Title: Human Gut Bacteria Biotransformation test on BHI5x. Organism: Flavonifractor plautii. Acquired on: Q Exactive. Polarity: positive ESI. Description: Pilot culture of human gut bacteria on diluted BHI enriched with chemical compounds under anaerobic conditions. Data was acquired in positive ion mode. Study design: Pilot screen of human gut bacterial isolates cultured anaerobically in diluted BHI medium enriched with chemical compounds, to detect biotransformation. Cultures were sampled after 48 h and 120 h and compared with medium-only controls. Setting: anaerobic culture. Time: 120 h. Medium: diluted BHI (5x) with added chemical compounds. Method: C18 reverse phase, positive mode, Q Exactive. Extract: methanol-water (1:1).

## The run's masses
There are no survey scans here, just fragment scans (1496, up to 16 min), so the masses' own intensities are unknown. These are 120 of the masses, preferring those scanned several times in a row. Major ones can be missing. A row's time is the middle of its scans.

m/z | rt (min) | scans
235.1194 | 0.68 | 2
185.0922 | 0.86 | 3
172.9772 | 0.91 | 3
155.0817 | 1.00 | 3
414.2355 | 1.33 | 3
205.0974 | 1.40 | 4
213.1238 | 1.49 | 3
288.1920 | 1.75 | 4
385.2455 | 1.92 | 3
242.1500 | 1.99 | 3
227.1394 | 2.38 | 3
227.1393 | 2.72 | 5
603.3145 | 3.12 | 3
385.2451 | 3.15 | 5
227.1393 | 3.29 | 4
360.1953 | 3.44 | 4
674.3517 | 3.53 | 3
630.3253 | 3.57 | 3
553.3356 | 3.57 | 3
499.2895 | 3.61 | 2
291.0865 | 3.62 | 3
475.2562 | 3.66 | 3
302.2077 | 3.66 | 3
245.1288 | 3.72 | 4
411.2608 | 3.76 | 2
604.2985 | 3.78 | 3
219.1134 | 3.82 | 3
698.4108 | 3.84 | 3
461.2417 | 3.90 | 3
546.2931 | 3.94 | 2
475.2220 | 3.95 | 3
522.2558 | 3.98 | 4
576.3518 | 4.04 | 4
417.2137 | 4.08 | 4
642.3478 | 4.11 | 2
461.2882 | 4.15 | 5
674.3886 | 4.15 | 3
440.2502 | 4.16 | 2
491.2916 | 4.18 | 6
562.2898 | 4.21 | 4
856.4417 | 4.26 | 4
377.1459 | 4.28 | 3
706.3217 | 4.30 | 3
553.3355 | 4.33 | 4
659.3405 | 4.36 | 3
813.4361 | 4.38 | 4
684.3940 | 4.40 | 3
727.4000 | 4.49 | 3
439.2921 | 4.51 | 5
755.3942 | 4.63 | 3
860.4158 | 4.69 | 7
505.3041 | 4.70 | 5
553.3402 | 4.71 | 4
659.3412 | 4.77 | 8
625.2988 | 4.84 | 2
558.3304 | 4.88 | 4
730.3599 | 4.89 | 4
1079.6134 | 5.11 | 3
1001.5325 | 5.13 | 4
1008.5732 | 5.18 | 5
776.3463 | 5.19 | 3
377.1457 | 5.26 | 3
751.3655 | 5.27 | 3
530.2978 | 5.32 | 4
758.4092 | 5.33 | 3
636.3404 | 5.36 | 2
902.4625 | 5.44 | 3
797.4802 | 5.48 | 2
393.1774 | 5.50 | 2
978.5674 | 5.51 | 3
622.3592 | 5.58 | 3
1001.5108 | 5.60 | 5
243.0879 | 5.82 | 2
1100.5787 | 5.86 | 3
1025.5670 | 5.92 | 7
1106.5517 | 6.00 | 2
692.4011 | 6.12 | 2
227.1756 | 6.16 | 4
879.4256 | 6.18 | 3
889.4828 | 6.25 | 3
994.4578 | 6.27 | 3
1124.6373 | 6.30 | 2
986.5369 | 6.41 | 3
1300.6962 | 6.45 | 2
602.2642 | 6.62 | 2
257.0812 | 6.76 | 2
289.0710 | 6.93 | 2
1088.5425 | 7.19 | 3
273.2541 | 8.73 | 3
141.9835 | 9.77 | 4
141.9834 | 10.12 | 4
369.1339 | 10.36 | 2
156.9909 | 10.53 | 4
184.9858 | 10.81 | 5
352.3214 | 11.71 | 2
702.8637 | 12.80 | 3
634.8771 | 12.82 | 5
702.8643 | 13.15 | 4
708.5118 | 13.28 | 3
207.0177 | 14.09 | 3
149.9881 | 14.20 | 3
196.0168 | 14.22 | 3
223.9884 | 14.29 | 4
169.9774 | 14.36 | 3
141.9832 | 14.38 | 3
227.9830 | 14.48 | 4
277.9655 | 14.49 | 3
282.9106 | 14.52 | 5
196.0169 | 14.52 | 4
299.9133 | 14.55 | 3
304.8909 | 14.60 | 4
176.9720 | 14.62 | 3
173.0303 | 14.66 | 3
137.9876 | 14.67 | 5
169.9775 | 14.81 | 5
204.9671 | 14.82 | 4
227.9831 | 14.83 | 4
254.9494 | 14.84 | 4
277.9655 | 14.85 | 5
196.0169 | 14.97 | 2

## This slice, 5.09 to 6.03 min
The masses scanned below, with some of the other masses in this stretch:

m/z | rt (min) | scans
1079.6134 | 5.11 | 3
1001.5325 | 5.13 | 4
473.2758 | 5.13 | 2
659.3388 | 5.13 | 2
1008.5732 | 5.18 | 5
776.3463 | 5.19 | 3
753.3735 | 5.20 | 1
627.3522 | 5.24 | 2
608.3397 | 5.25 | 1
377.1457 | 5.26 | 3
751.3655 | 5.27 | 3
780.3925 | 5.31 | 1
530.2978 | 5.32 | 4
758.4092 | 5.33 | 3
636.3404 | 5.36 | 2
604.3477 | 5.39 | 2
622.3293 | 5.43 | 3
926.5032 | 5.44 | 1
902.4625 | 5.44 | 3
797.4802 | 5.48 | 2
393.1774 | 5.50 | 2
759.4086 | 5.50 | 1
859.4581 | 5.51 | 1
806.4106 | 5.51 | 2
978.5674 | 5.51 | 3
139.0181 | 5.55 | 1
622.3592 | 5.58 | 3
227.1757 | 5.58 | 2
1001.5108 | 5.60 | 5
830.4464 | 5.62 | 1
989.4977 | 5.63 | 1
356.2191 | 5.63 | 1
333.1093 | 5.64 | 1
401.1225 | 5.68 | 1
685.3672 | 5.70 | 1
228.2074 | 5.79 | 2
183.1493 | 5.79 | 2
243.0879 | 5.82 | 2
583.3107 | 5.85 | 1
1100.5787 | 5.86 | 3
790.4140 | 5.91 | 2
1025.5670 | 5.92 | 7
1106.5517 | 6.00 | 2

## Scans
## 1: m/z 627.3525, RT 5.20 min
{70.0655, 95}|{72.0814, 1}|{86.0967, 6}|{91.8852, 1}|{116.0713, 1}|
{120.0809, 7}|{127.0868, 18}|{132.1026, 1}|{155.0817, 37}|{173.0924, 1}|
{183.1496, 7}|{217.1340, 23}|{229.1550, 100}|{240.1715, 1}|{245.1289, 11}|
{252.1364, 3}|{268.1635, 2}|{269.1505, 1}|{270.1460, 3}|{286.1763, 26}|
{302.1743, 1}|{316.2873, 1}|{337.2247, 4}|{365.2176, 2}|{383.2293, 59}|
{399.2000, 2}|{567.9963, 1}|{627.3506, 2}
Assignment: [M+H]+ of C32H46N6O7; probably Isoleucine, L-prolyl-phenylalanyl-prolylglycyl-prolyl-, CCC(C)C(NC(=O)C1CCCN1C(=O)CNC(=O)C1CCCN1C(=O)C(Cc1ccccc1)NC(=O)C1CCCN1)C(=O)O or a near isomer. Estimated probability 0.74. Class: Polypeptides.
Peak assignments:
  m/z 70.0655 C4H8N+
  m/z 86.0967 C5H12N+
  m/z 120.0809 C8H10N+
  m/z 127.0868 C6H11N2O+
  m/z 155.0817 C7H11N2O2+
  m/z 183.1496 C10H19N2O+
  m/z 217.1340 C13H17N2O+
  m/z 229.1550 C11H21N2O3+
  m/z 245.1289 C14H17N2O2+
  m/z 286.1763 C13H24N3O4+
  m/z 337.2247 C17H29N4O3+
  m/z 383.2293 C18H31N4O5+
  m/z 627.3506 C32H47N6O7+ (precursor)

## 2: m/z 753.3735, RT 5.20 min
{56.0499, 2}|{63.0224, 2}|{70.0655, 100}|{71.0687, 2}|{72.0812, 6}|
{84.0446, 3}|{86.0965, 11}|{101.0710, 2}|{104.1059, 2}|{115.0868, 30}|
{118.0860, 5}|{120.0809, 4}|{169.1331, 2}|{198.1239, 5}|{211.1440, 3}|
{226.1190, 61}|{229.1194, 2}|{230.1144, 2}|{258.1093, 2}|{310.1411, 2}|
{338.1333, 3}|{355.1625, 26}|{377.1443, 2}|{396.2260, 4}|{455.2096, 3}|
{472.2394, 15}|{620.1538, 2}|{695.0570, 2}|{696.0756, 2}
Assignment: Best ion formula, uncertain: C38H51N6O10+. The selected precursor is its M+2 isotope peak. Estimated probability 0.55.

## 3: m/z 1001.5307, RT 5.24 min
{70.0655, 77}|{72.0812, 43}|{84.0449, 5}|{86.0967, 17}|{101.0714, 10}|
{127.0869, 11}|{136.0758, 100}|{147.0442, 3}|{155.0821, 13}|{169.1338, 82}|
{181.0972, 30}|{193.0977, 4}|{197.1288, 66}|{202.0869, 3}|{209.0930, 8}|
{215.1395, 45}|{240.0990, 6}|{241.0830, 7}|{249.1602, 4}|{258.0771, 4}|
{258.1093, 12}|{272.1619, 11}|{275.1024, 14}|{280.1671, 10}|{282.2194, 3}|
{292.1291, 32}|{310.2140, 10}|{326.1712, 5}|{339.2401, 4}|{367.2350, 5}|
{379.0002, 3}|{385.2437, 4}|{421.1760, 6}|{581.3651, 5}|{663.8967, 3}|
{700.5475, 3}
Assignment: [M+H]+ of C47H72N10O14; probably CC(C)CC(NC(=O)C(NC(=O)C1CCCN1C(=O)C(CCC(=O)O)NC(=O)C(CCC(N)=O)NC(=O)C(N)Cc1ccc(O)cc1)C(C)C)C(=O)NCC(=O)N1CCCC1C(=O)NC(C(=O)O)C(C)C or a near isomer. Estimated probability 0.74. Class: Carboxylic acids and derivatives.
Peak assignments:
  m/z 70.0655 C4H8N+
  m/z 72.0812 C4H10N+
  m/z 84.0449 C4H6NO+
  m/z 86.0967 C5H12N+
  m/z 101.0714 C4H9N2O+
  m/z 127.0869 C6H11N2O+
  m/z 136.0758 C8H10NO+
  m/z 155.0821 C7H11N2O2+
  m/z 169.1338 C9H17N2O+
  m/z 181.0972 C9H13N2O2+
  m/z 197.1288 C10H17N2O2+
  m/z 209.0930 C10H13N2O3+
  m/z 215.1395 C10H19N2O3+
  m/z 272.1619 C13H18N7+
  m/z 275.1024 C14H15N2O4+
  m/z 280.1671 C16H24O4+•
  m/z 292.1291 C14H18N3O4+
  m/z 326.1712 C15H24N3O5+

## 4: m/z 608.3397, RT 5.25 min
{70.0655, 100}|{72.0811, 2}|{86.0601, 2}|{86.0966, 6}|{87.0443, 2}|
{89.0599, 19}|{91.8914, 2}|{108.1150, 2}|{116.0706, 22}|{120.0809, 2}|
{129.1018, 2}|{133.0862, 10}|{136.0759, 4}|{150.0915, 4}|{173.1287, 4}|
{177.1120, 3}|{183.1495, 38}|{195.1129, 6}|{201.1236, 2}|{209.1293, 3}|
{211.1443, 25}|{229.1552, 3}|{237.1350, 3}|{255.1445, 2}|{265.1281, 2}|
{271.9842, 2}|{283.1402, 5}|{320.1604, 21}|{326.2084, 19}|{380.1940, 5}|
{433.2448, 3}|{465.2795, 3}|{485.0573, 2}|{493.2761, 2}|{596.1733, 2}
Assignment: C28H46N7O8+; most likely C28H45N7O8 as [M+H]+. No structure assigned. A better scan would help confirm this. Estimated probability 0.73.
Peak assignments:
  m/z 70.0655 C4H8N+
  m/z 86.0966 C5H12N+
  m/z 116.0706 C5H10NO2+
  m/z 136.0759 C8H10NO+
  m/z 150.0915 C9H12NO+
  m/z 173.1287 C8H17N2O2+
  m/z 183.1495 C10H19N2O+
  m/z 195.1129 C10H15N2O2+
  m/z 211.1443 C11H19N2O2+
  m/z 283.1402 C12H19N4O4+
  m/z 320.1604 C16H22N3O4+
  m/z 380.1940 C17H26N5O5+

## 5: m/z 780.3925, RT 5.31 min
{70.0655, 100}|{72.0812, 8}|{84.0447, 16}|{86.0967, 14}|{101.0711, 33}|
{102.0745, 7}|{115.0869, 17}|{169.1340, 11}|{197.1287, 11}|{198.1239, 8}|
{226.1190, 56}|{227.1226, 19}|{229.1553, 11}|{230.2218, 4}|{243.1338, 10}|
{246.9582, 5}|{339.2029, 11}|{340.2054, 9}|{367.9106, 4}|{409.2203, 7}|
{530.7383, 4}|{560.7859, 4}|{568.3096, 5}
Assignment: Best ion formula, uncertain: C37H55N7NaO10+. A better scan would help confirm this. Estimated probability 0.74.
Peak assignments:
  m/z 70.0655 C4H8N+
  m/z 72.0812 C4H10N+
  m/z 84.0447 C4H6NO+
  m/z 86.0967 C5H12N+
  m/z 101.0711 C4H9N2O+
  m/z 115.0869 C5H11N2O+
  m/z 169.1340 C9H17N2O+
  m/z 197.1287 C10H17N2O2+
  m/z 198.1239 C9H16N3O2+
  m/z 226.1190 C10H16N3O3+
  m/z 229.1553 C11H21N2O3+
  m/z 340.2054 C25H26N+

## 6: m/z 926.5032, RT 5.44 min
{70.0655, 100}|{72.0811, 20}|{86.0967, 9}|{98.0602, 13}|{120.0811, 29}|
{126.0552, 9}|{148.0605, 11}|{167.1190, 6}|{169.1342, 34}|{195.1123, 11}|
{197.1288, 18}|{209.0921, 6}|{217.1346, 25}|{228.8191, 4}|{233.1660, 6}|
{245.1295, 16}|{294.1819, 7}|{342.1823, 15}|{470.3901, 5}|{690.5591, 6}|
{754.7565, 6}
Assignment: Tentatively CCC(C)C(NC(=O)C(Cc1ccccc1)NC(=O)C1CCCN1C(=O)C1CCCN1C(=O)C(N)C(C)C)C(=O)NC(CCC(N)=O)C(=O)N1CCCC1C(=O)NC(CCC(=O)O)C(=O)O or a related isomer (C45H67N9O12, [M+H]+). Estimated probability 0.52.
Peak assignments:
  m/z 70.0655 C4H8N+
  m/z 72.0811 C4H10N+
  m/z 86.0967 C5H12N+
  m/z 98.0602 C5H8NO+
  m/z 120.0811 C8H10N+
  m/z 126.0552 C6H8NO2+
  m/z 148.0605 C5H10NO4+
  m/z 167.1190 C9H15N2O+
  m/z 169.1342 C9H17N2O+
  m/z 195.1123 C10H15N2O2+
  m/z 197.1288 C10H17N2O2+
  m/z 209.0921 C10H13N2O3+
  m/z 217.1346 C13H17N2O+
  m/z 233.1660 C14H21N2O+
  m/z 245.1295 C14H17N2O2+
  m/z 294.1819 C15H24N3O3+
  m/z 342.1823 C19H24N3O3+
Structure candidates for C45H67N9O12 [M+H]+, most likely first:
  CCC(C)C(NC(=O)C(Cc1ccccc1)NC(=O)C1CCCN1C(=O)C1CCCN1C(=O)C(N)C(C)C)C(=O)NC(CCC(N)=O)C(=O)N1CCCC1C(=O)NC(CCC(=O)O)C(=O)O: 0.15
  CC(C)CC(NC(=O)C(Cc1ccccc1)NC(=O)C1CCCN1C(=O)C1CCCN1C(=O)C(N)C(C)C)C(=O)NC(CCC(N)=O)C(=O)N1CCCC1C(=O)NC(CCC(=O)O)C(=O)O (in silico): 0.04
  other: 0.81

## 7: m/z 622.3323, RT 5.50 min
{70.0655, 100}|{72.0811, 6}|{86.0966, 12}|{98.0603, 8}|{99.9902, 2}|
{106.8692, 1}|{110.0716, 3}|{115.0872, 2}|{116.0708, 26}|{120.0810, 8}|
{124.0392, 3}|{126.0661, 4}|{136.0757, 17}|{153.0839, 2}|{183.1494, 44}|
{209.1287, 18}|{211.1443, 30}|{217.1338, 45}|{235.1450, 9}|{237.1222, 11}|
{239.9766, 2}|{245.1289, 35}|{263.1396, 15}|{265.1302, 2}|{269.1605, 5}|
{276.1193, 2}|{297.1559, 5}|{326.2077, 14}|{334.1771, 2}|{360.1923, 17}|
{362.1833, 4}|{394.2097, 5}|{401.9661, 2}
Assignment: Fragments with one fitting formula: 136.0757 C8H10NO+, 120.0810 C8H10N+, 116.0708 C5H10NO2+, 98.0603 C5H8NO+, 86.0966 C5H12N+, 72.0811 C4H10N+, 70.0655 C4H8N+. Possible markers: 136.0757 (tyrosine immonium), 70.0655 (proline immonium).

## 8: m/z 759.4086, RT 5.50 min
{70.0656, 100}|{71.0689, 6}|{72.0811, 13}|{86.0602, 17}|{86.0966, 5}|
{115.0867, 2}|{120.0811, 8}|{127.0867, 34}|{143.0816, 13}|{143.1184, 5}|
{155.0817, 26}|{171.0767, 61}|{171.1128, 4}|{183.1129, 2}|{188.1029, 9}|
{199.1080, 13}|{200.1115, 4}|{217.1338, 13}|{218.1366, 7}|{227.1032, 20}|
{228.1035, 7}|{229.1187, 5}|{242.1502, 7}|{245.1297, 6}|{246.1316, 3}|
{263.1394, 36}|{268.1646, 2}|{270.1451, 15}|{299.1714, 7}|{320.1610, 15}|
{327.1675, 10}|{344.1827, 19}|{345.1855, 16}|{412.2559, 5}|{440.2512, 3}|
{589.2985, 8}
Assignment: Fragments with one fitting formula: 171.0767 C7H11N2O3+, 155.0817 C7H11N2O2+, 143.1184 C7H15N2O+, 143.0816 C6H11N2O2+, 127.0867 C6H11N2O+, 120.0811 C8H10N+, 86.0966 C5H12N+, 86.0602 C4H8NO+, 72.0811 C4H10N+, 70.0656 C4H8N+. Possible markers: 70.0656 (proline immonium).

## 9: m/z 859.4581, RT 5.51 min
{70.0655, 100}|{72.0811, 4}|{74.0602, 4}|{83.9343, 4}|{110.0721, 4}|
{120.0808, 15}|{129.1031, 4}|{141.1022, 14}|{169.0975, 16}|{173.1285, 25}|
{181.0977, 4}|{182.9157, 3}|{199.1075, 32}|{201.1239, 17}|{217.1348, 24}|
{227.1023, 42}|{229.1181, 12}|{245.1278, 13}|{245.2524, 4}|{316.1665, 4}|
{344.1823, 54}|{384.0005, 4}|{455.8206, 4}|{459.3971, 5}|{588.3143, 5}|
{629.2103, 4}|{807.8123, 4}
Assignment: C41H63N8O12+; most likely C41H62N8O12 as [M+H]+. No structure assigned. Estimated probability 0.83.
Peak assignments:
  m/z 70.0655 C4H8N+
  m/z 120.0808 C8H10N+
  m/z 141.1022 C7H13N2O+
  m/z 169.0975 C8H13N2O2+
  m/z 173.1285 C8H17N2O2+
  m/z 199.1075 C9H15N2O3+
  m/z 201.1239 C9H17N2O3+
  m/z 227.1023 C10H15N2O4+
  m/z 229.1181 C10H17N2O4+
  m/z 245.1278 C14H17N2O2+
  m/z 316.1665 C17H22N3O3+

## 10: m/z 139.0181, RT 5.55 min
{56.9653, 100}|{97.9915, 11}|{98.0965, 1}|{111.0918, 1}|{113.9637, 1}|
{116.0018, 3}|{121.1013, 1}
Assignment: Likely calcium adduct ion: CaC4H7N2O+. A better scan would help confirm this. Estimated probability 0.90.

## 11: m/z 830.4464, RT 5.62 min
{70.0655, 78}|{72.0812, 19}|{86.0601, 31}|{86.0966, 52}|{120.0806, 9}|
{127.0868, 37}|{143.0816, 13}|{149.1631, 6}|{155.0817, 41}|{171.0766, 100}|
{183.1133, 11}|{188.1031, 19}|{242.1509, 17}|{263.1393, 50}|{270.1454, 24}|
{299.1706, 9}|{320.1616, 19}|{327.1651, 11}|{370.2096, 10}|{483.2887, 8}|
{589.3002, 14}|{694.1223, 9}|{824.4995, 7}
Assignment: C39H60N9O11+; most likely C39H59N9O11 as [M+H]+. No structure assigned. Estimated probability 0.88.
Peak assignments:
  m/z 70.0655 C4H8N+
  m/z 72.0812 C4H10N+
  m/z 86.0601 C4H8NO+
  m/z 86.0966 C5H12N+
  m/z 120.0806 C8H10N+
  m/z 127.0868 C6H11N2O+
  m/z 143.0816 C6H11N2O2+
  m/z 155.0817 C7H11N2O2+
  m/z 171.0766 C7H11N2O3+
  m/z 183.1133 C9H15N2O2+
  m/z 188.1031 C7H14N3O3+
  m/z 242.1509 C11H20N3O3+
  m/z 263.1393 C14H19N2O3+
  m/z 270.1454 C12H20N3O4+
  m/z 327.1651 C13H27O9+

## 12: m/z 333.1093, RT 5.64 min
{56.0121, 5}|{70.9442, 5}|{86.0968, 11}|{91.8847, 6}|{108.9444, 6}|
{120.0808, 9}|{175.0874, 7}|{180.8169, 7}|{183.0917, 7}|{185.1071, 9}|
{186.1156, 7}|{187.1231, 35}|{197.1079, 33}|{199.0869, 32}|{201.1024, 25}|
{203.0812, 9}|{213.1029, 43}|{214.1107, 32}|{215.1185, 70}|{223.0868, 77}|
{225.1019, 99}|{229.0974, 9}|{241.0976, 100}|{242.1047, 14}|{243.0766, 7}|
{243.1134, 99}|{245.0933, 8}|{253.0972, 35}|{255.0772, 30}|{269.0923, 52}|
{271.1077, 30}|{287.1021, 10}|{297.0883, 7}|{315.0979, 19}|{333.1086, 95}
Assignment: C16H17N2O6+; most likely C16H16N2O6 as [M+H]+. No structure assigned. Estimated probability 0.88.
Peak assignments:
  m/z 120.0808 C8H10N+
  m/z 175.0874 C10H11N2O+
  m/z 183.0917 C12H11N2+
  m/z 185.1071 C12H13N2+
  m/z 187.1231 C12H15N2+
  m/z 197.1079 C13H13N2+
  m/z 199.0869 C12H11N2O+
  m/z 201.1024 C12H13N2O+
  m/z 203.0812 C11H11N2O2+
  m/z 213.1029 C13H13N2O+
  m/z 214.1107 C13H14N2O+•
  m/z 215.1185 C13H15N2O+
  m/z 223.0868 C14H11N2O+
  m/z 225.1019 C14H13N2O+
  m/z 229.0974 C13H13N2O2+
  m/z 241.0976 C14H13N2O2+
  m/z 242.1047 C14H14N2O2+•
  m/z 243.0766 C13H11N2O3+
  m/z 243.1134 C14H15N2O2+
  m/z 245.0933 C13H13N2O3+
  m/z 253.0972 C15H13N2O2+
  m/z 255.0772 C14H11N2O3+
  m/z 269.0923 C15H13N2O3+
  m/z 271.1077 C15H15N2O3+
  m/z 287.1021 C15H15N2O4+
  m/z 297.0883 C16H13N2O4+
  m/z 315.0979 C16H15N2O5+
  m/z 333.1086 C16H17N2O6+ (precursor)

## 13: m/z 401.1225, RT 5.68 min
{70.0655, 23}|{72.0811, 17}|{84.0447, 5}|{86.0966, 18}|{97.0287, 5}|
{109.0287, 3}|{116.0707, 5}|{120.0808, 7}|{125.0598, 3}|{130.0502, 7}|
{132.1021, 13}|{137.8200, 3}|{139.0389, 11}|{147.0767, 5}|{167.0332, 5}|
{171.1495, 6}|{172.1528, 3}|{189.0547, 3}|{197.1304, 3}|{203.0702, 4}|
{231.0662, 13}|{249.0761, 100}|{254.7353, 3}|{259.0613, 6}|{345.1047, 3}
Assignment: Fragments with one fitting formula: 171.1495 C9H19N2O+, 147.0767 C5H11N2O3+, 139.0389 C7H7O3+, 132.1021 C6H14NO2+, 130.0502 C5H8NO3+, 120.0808 C8H10N+, 116.0707 C5H10NO2+, 86.0966 C5H12N+, 72.0811 C4H10N+, 70.0655 C4H8N+. Possible markers: 86.0966 (leucine or isoleucine immonium), 70.0655 (proline immonium). Tentative formulas, best first: C16H22ClN4O6+, score 0.09.

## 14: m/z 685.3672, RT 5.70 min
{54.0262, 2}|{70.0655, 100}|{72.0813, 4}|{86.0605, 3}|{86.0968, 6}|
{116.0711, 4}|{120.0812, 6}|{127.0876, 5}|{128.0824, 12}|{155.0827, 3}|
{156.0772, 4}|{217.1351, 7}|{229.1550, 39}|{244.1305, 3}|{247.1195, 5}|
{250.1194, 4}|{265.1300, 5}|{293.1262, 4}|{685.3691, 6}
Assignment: Best ion formula, uncertain: C33H49N8O8+. Estimated probability 0.62.
Peak assignments:
  m/z 70.0655 C4H8N+
  m/z 86.0968 C5H12N+
  m/z 116.0711 C5H10NO2+
  m/z 120.0812 C8H10N+
  m/z 127.0876 C6H11N2O+
  m/z 128.0824 C5H10N3O+
  m/z 229.1550 C11H21N2O3+
  m/z 247.1195 C12H15N4O2+
  m/z 265.1300 C12H17N4O3+
  m/z 685.3691 C33H49N8O8+ (precursor)

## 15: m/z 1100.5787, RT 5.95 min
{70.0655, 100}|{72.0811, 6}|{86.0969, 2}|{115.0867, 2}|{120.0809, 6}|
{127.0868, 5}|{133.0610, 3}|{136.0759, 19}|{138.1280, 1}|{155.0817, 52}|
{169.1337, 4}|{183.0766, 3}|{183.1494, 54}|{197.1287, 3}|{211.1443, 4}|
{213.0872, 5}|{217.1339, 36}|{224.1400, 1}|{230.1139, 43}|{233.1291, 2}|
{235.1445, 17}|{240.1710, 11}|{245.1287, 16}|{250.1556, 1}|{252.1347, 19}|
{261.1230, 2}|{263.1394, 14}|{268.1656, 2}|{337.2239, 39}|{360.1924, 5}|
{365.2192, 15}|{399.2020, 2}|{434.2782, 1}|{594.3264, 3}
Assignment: Tentatively CCC(C)C(NC(=O)C1CCCN1C(=O)CNC(=O)C1CCCN1C(=O)C(Cc1ccccc1)NC(=O)C1CCCN1C(=O)C(Cc1ccc(O)cc1)NC(=O)C(N)C(C)C)C(=O)N1CCCC1C(=O)NC(CC(N)=O)C(=O)O or a related isomer (C55H77N11O13, [M+H]+). Estimated probability 0.56.
Peak assignments:
  m/z 70.0655 C4H8N+
  m/z 72.0811 C4H10N+
  m/z 120.0809 C8H10N+
  m/z 127.0868 C6H11N2O+
  m/z 136.0759 C8H10NO+
  m/z 155.0817 C7H11N2O2+
  m/z 183.1494 C10H19N2O+
  m/z 211.1443 C11H19N2O2+
  m/z 213.0872 C9H13N2O4+
  m/z 217.1339 C13H17N2O+
  m/z 230.1139 C9H16N3O4+
  m/z 235.1445 C13H19N2O2+
  m/z 240.1710 C12H22N3O2+
  m/z 245.1287 C14H17N2O2+
  m/z 252.1347 C12H18N3O3+
  m/z 263.1394 C14H19N2O3+
  m/z 337.2239 C17H29N4O3+

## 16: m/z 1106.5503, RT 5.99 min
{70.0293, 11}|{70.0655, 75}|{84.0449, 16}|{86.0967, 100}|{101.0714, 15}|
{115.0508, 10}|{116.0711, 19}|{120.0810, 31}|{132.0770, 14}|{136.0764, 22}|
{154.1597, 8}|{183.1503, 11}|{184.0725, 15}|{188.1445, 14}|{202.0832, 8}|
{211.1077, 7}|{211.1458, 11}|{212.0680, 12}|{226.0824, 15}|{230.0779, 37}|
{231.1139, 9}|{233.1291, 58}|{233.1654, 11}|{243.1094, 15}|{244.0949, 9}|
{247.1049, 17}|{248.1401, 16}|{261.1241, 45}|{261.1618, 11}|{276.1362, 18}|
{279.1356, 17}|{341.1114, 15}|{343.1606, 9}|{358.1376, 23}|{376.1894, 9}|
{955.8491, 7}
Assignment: C53H76N11O15+; most likely C53H75N11O15 as [M+H]+. No structure assigned. Estimated probability 0.71.
Peak assignments:
  m/z 70.0293 C3H4NO+
  m/z 70.0655 C4H8N+
  m/z 84.0449 C4H6NO+
  m/z 86.0967 C5H12N+
  m/z 101.0714 C4H9N2O+
  m/z 115.0508 C4H7N2O2+
  m/z 116.0711 C5H10NO2+
  m/z 120.0810 C8H10N+
  m/z 132.0770 C4H10N3O2+
  m/z 136.0764 C8H10NO+
  m/z 154.1597 C10H20N+
  m/z 183.1503 C10H19N2O+
  m/z 188.1445 C13H18N+
  m/z 211.1077 C10H15N2O3+
  m/z 212.0680 C9H6N7+
  m/z 226.0824 C9H12N3O4+
  m/z 231.1139 C13H15N2O2+
  m/z 233.1291 C13H17N2O2+
  m/z 233.1654 C14H21N2O+
  m/z 243.1094 C9H15N4O4+
  m/z 244.0949 C10H10N7O+
  m/z 248.1401 C13H18N3O2+
  m/z 261.1241 C14H17N2O3+
  m/z 276.1362 C16H20O4+•
  m/z 279.1356 C15H15N6+
  m/z 341.1114 C14H13N8O3+
  m/z 358.1376 C14H16N9O3+

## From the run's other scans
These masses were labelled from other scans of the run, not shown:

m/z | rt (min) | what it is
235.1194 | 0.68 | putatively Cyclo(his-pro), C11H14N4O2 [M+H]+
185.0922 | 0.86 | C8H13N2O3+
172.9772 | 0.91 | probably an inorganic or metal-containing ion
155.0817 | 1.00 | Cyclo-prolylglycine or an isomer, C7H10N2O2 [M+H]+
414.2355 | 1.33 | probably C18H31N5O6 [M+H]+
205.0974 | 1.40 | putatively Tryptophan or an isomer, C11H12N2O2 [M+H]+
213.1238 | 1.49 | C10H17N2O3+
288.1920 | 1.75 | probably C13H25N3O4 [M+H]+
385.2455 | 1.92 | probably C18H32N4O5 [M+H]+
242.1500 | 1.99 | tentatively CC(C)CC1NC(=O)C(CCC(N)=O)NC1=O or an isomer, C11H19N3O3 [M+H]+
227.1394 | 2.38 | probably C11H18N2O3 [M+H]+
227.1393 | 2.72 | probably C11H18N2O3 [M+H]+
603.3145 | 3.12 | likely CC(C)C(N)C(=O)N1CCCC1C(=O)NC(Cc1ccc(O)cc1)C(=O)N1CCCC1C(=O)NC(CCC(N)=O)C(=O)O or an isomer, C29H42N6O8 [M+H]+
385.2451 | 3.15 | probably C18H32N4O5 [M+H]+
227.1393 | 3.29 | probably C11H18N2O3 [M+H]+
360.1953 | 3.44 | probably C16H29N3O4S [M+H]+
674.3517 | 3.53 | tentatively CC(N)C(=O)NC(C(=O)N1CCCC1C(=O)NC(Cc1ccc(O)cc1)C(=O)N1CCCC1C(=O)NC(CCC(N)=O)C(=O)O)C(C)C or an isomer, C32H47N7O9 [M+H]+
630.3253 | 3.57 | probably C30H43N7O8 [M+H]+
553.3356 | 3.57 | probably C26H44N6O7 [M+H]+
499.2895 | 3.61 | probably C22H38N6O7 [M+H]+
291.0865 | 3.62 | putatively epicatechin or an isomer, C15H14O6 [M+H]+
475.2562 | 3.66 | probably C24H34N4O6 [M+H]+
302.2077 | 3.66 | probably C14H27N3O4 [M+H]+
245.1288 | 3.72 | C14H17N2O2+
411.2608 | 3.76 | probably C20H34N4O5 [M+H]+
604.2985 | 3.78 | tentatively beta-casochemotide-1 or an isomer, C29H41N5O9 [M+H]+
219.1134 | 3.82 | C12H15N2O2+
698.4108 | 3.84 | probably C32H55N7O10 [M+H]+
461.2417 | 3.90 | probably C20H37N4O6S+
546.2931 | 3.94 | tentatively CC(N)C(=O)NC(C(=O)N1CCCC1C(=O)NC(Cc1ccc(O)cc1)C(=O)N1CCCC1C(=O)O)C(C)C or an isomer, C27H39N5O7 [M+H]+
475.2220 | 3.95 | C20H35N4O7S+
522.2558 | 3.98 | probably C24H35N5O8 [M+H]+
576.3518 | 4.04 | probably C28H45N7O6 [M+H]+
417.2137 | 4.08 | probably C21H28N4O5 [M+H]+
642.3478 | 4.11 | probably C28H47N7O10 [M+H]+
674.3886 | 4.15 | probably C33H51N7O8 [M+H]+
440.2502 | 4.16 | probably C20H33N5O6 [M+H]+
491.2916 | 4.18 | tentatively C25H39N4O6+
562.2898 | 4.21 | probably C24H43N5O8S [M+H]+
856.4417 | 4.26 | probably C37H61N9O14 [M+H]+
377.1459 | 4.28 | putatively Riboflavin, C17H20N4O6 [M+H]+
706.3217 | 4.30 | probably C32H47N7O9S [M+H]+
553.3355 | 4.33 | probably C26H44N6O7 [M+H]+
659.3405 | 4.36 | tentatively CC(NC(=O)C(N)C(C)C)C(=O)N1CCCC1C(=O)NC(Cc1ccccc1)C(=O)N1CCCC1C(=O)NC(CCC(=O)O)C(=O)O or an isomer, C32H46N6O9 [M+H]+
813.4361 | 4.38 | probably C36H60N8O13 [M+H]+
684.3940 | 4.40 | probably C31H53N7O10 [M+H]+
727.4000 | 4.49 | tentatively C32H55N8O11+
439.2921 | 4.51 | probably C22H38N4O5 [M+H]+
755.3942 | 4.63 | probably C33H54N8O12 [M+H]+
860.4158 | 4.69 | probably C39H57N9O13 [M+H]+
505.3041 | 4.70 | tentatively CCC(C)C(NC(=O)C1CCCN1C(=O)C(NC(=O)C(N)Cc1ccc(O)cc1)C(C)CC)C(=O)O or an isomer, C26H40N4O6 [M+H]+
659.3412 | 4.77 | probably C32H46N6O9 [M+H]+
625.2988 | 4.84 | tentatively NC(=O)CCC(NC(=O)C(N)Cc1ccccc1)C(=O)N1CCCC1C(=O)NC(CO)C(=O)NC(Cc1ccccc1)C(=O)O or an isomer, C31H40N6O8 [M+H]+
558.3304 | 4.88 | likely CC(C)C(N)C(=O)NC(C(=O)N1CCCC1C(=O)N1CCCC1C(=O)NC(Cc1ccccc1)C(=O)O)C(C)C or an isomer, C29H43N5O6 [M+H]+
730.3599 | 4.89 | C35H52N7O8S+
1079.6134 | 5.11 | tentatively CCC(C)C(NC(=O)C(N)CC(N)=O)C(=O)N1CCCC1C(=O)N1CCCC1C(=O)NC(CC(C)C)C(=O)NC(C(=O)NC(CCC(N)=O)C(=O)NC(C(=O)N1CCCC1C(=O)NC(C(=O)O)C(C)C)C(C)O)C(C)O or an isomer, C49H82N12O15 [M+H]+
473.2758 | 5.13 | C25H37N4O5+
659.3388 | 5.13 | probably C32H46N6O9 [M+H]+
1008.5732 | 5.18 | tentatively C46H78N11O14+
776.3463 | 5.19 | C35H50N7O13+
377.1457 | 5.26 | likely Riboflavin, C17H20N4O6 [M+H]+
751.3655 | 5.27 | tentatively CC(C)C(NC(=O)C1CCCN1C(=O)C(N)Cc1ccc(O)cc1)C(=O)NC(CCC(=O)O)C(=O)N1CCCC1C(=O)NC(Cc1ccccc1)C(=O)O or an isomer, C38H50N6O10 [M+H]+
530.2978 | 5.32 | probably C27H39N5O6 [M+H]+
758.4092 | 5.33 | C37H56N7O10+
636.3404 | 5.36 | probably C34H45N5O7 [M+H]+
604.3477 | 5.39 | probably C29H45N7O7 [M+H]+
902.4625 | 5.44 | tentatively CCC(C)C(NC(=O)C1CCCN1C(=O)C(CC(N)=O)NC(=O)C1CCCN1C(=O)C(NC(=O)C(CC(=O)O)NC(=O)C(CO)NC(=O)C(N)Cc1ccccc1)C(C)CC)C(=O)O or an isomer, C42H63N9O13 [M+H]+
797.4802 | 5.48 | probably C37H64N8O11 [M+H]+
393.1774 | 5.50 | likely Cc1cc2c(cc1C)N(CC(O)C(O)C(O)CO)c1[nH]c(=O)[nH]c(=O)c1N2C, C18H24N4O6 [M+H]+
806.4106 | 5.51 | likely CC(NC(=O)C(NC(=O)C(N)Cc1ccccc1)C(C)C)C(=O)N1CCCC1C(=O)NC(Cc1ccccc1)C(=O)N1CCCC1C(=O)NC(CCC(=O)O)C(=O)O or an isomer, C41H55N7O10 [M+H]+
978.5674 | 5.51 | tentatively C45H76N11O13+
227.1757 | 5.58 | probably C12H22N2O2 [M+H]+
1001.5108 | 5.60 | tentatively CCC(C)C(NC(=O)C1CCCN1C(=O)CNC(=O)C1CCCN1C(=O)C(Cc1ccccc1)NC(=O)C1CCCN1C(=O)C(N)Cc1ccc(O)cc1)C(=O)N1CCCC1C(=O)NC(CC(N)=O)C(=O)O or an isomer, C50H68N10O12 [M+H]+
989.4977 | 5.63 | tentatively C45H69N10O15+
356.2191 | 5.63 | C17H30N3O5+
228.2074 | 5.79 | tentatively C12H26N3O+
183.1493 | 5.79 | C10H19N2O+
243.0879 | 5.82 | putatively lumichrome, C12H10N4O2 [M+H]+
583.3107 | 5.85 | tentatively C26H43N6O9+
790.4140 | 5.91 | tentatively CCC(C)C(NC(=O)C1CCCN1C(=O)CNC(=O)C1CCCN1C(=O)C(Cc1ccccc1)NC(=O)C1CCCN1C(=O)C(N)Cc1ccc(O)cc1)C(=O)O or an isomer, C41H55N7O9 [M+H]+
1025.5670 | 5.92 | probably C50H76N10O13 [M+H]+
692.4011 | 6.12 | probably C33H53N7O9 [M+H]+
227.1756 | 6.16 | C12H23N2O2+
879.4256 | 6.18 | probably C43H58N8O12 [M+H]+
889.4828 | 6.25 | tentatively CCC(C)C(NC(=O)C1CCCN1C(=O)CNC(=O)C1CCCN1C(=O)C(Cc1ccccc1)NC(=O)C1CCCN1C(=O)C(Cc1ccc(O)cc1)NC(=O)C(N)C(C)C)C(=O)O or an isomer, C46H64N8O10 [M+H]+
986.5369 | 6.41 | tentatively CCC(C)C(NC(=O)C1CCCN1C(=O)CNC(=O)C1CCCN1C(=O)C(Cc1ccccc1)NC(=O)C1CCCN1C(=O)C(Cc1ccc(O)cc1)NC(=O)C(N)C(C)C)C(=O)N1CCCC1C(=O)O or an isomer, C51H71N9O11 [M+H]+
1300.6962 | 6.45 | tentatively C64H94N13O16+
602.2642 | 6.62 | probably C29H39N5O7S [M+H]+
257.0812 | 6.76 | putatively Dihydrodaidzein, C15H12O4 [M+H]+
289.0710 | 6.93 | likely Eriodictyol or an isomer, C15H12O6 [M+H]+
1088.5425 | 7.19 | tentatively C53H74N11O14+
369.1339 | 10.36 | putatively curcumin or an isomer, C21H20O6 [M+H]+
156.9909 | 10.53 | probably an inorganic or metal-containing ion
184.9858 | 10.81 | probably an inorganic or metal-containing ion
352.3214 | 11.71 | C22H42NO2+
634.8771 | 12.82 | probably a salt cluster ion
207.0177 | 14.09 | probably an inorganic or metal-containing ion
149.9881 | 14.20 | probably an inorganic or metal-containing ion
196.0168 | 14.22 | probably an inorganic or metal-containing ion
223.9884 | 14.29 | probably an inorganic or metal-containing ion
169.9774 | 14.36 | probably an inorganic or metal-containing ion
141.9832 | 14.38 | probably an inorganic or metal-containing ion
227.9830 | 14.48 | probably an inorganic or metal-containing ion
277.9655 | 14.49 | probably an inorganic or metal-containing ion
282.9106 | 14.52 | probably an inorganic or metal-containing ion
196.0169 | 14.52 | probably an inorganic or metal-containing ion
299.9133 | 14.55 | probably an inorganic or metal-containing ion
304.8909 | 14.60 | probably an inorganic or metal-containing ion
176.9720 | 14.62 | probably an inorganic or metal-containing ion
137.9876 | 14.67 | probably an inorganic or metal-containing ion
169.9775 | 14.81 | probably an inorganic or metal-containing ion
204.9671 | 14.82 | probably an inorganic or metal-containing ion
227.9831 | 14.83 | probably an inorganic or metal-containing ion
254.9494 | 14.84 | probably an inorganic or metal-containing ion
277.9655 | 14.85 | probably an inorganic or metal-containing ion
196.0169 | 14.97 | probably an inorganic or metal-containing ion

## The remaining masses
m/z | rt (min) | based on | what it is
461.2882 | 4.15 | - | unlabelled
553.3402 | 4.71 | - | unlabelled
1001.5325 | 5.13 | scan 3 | likely CC(C)CC(NC(=O)C(NC(=O)C1CCCN1C(=O)C(CCC(=O)O)NC(=O)C(CCC(N)=O)NC(=O)C(N)Cc1ccc(O)cc1)C(C)C)C(=O)NCC(=O)N1CCCC1C(=O)NC(C(=O)O)C(C)C or an isomer, C47H72N10O14 [M+H]+
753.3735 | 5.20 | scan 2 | perhaps an isotope peak of C38H51N6O10+
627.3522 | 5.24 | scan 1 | likely Isoleucine, L-prolyl-phenylalanyl-prolylglycyl-prolyl- or an isomer, C32H46N6O7 [M+H]+
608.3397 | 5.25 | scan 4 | probably C28H45N7O8 [M+H]+
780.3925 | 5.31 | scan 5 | tentatively C37H55N7NaO10+
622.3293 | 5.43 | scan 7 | unlabelled
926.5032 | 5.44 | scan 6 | tentatively CCC(C)C(NC(=O)C(Cc1ccccc1)NC(=O)C1CCCN1C(=O)C1CCCN1C(=O)C(N)C(C)C)C(=O)NC(CCC(N)=O)C(=O)N1CCCC1C(=O)NC(CCC(=O)O)C(=O)O or an isomer, C45H67N9O12 [M+H]+
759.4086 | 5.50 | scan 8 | unlabelled
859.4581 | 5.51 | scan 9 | probably C41H62N8O12 [M+H]+
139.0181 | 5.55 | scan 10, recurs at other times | probably a calcium adduct ion (perhaps background, or a peak's tail)
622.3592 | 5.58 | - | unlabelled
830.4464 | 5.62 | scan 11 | probably C39H59N9O11 [M+H]+
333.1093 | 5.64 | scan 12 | probably C16H16N2O6 [M+H]+
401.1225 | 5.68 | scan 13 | unlabelled
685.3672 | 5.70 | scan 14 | tentatively C33H49N8O8+
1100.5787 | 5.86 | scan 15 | tentatively CCC(C)C(NC(=O)C1CCCN1C(=O)CNC(=O)C1CCCN1C(=O)C(Cc1ccccc1)NC(=O)C1CCCN1C(=O)C(Cc1ccc(O)cc1)NC(=O)C(N)C(C)C)C(=O)N1CCCC1C(=O)NC(CC(N)=O)C(=O)O or an isomer, C55H77N11O13 [M+H]+
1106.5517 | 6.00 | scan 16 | probably C53H75N11O15 [M+H]+
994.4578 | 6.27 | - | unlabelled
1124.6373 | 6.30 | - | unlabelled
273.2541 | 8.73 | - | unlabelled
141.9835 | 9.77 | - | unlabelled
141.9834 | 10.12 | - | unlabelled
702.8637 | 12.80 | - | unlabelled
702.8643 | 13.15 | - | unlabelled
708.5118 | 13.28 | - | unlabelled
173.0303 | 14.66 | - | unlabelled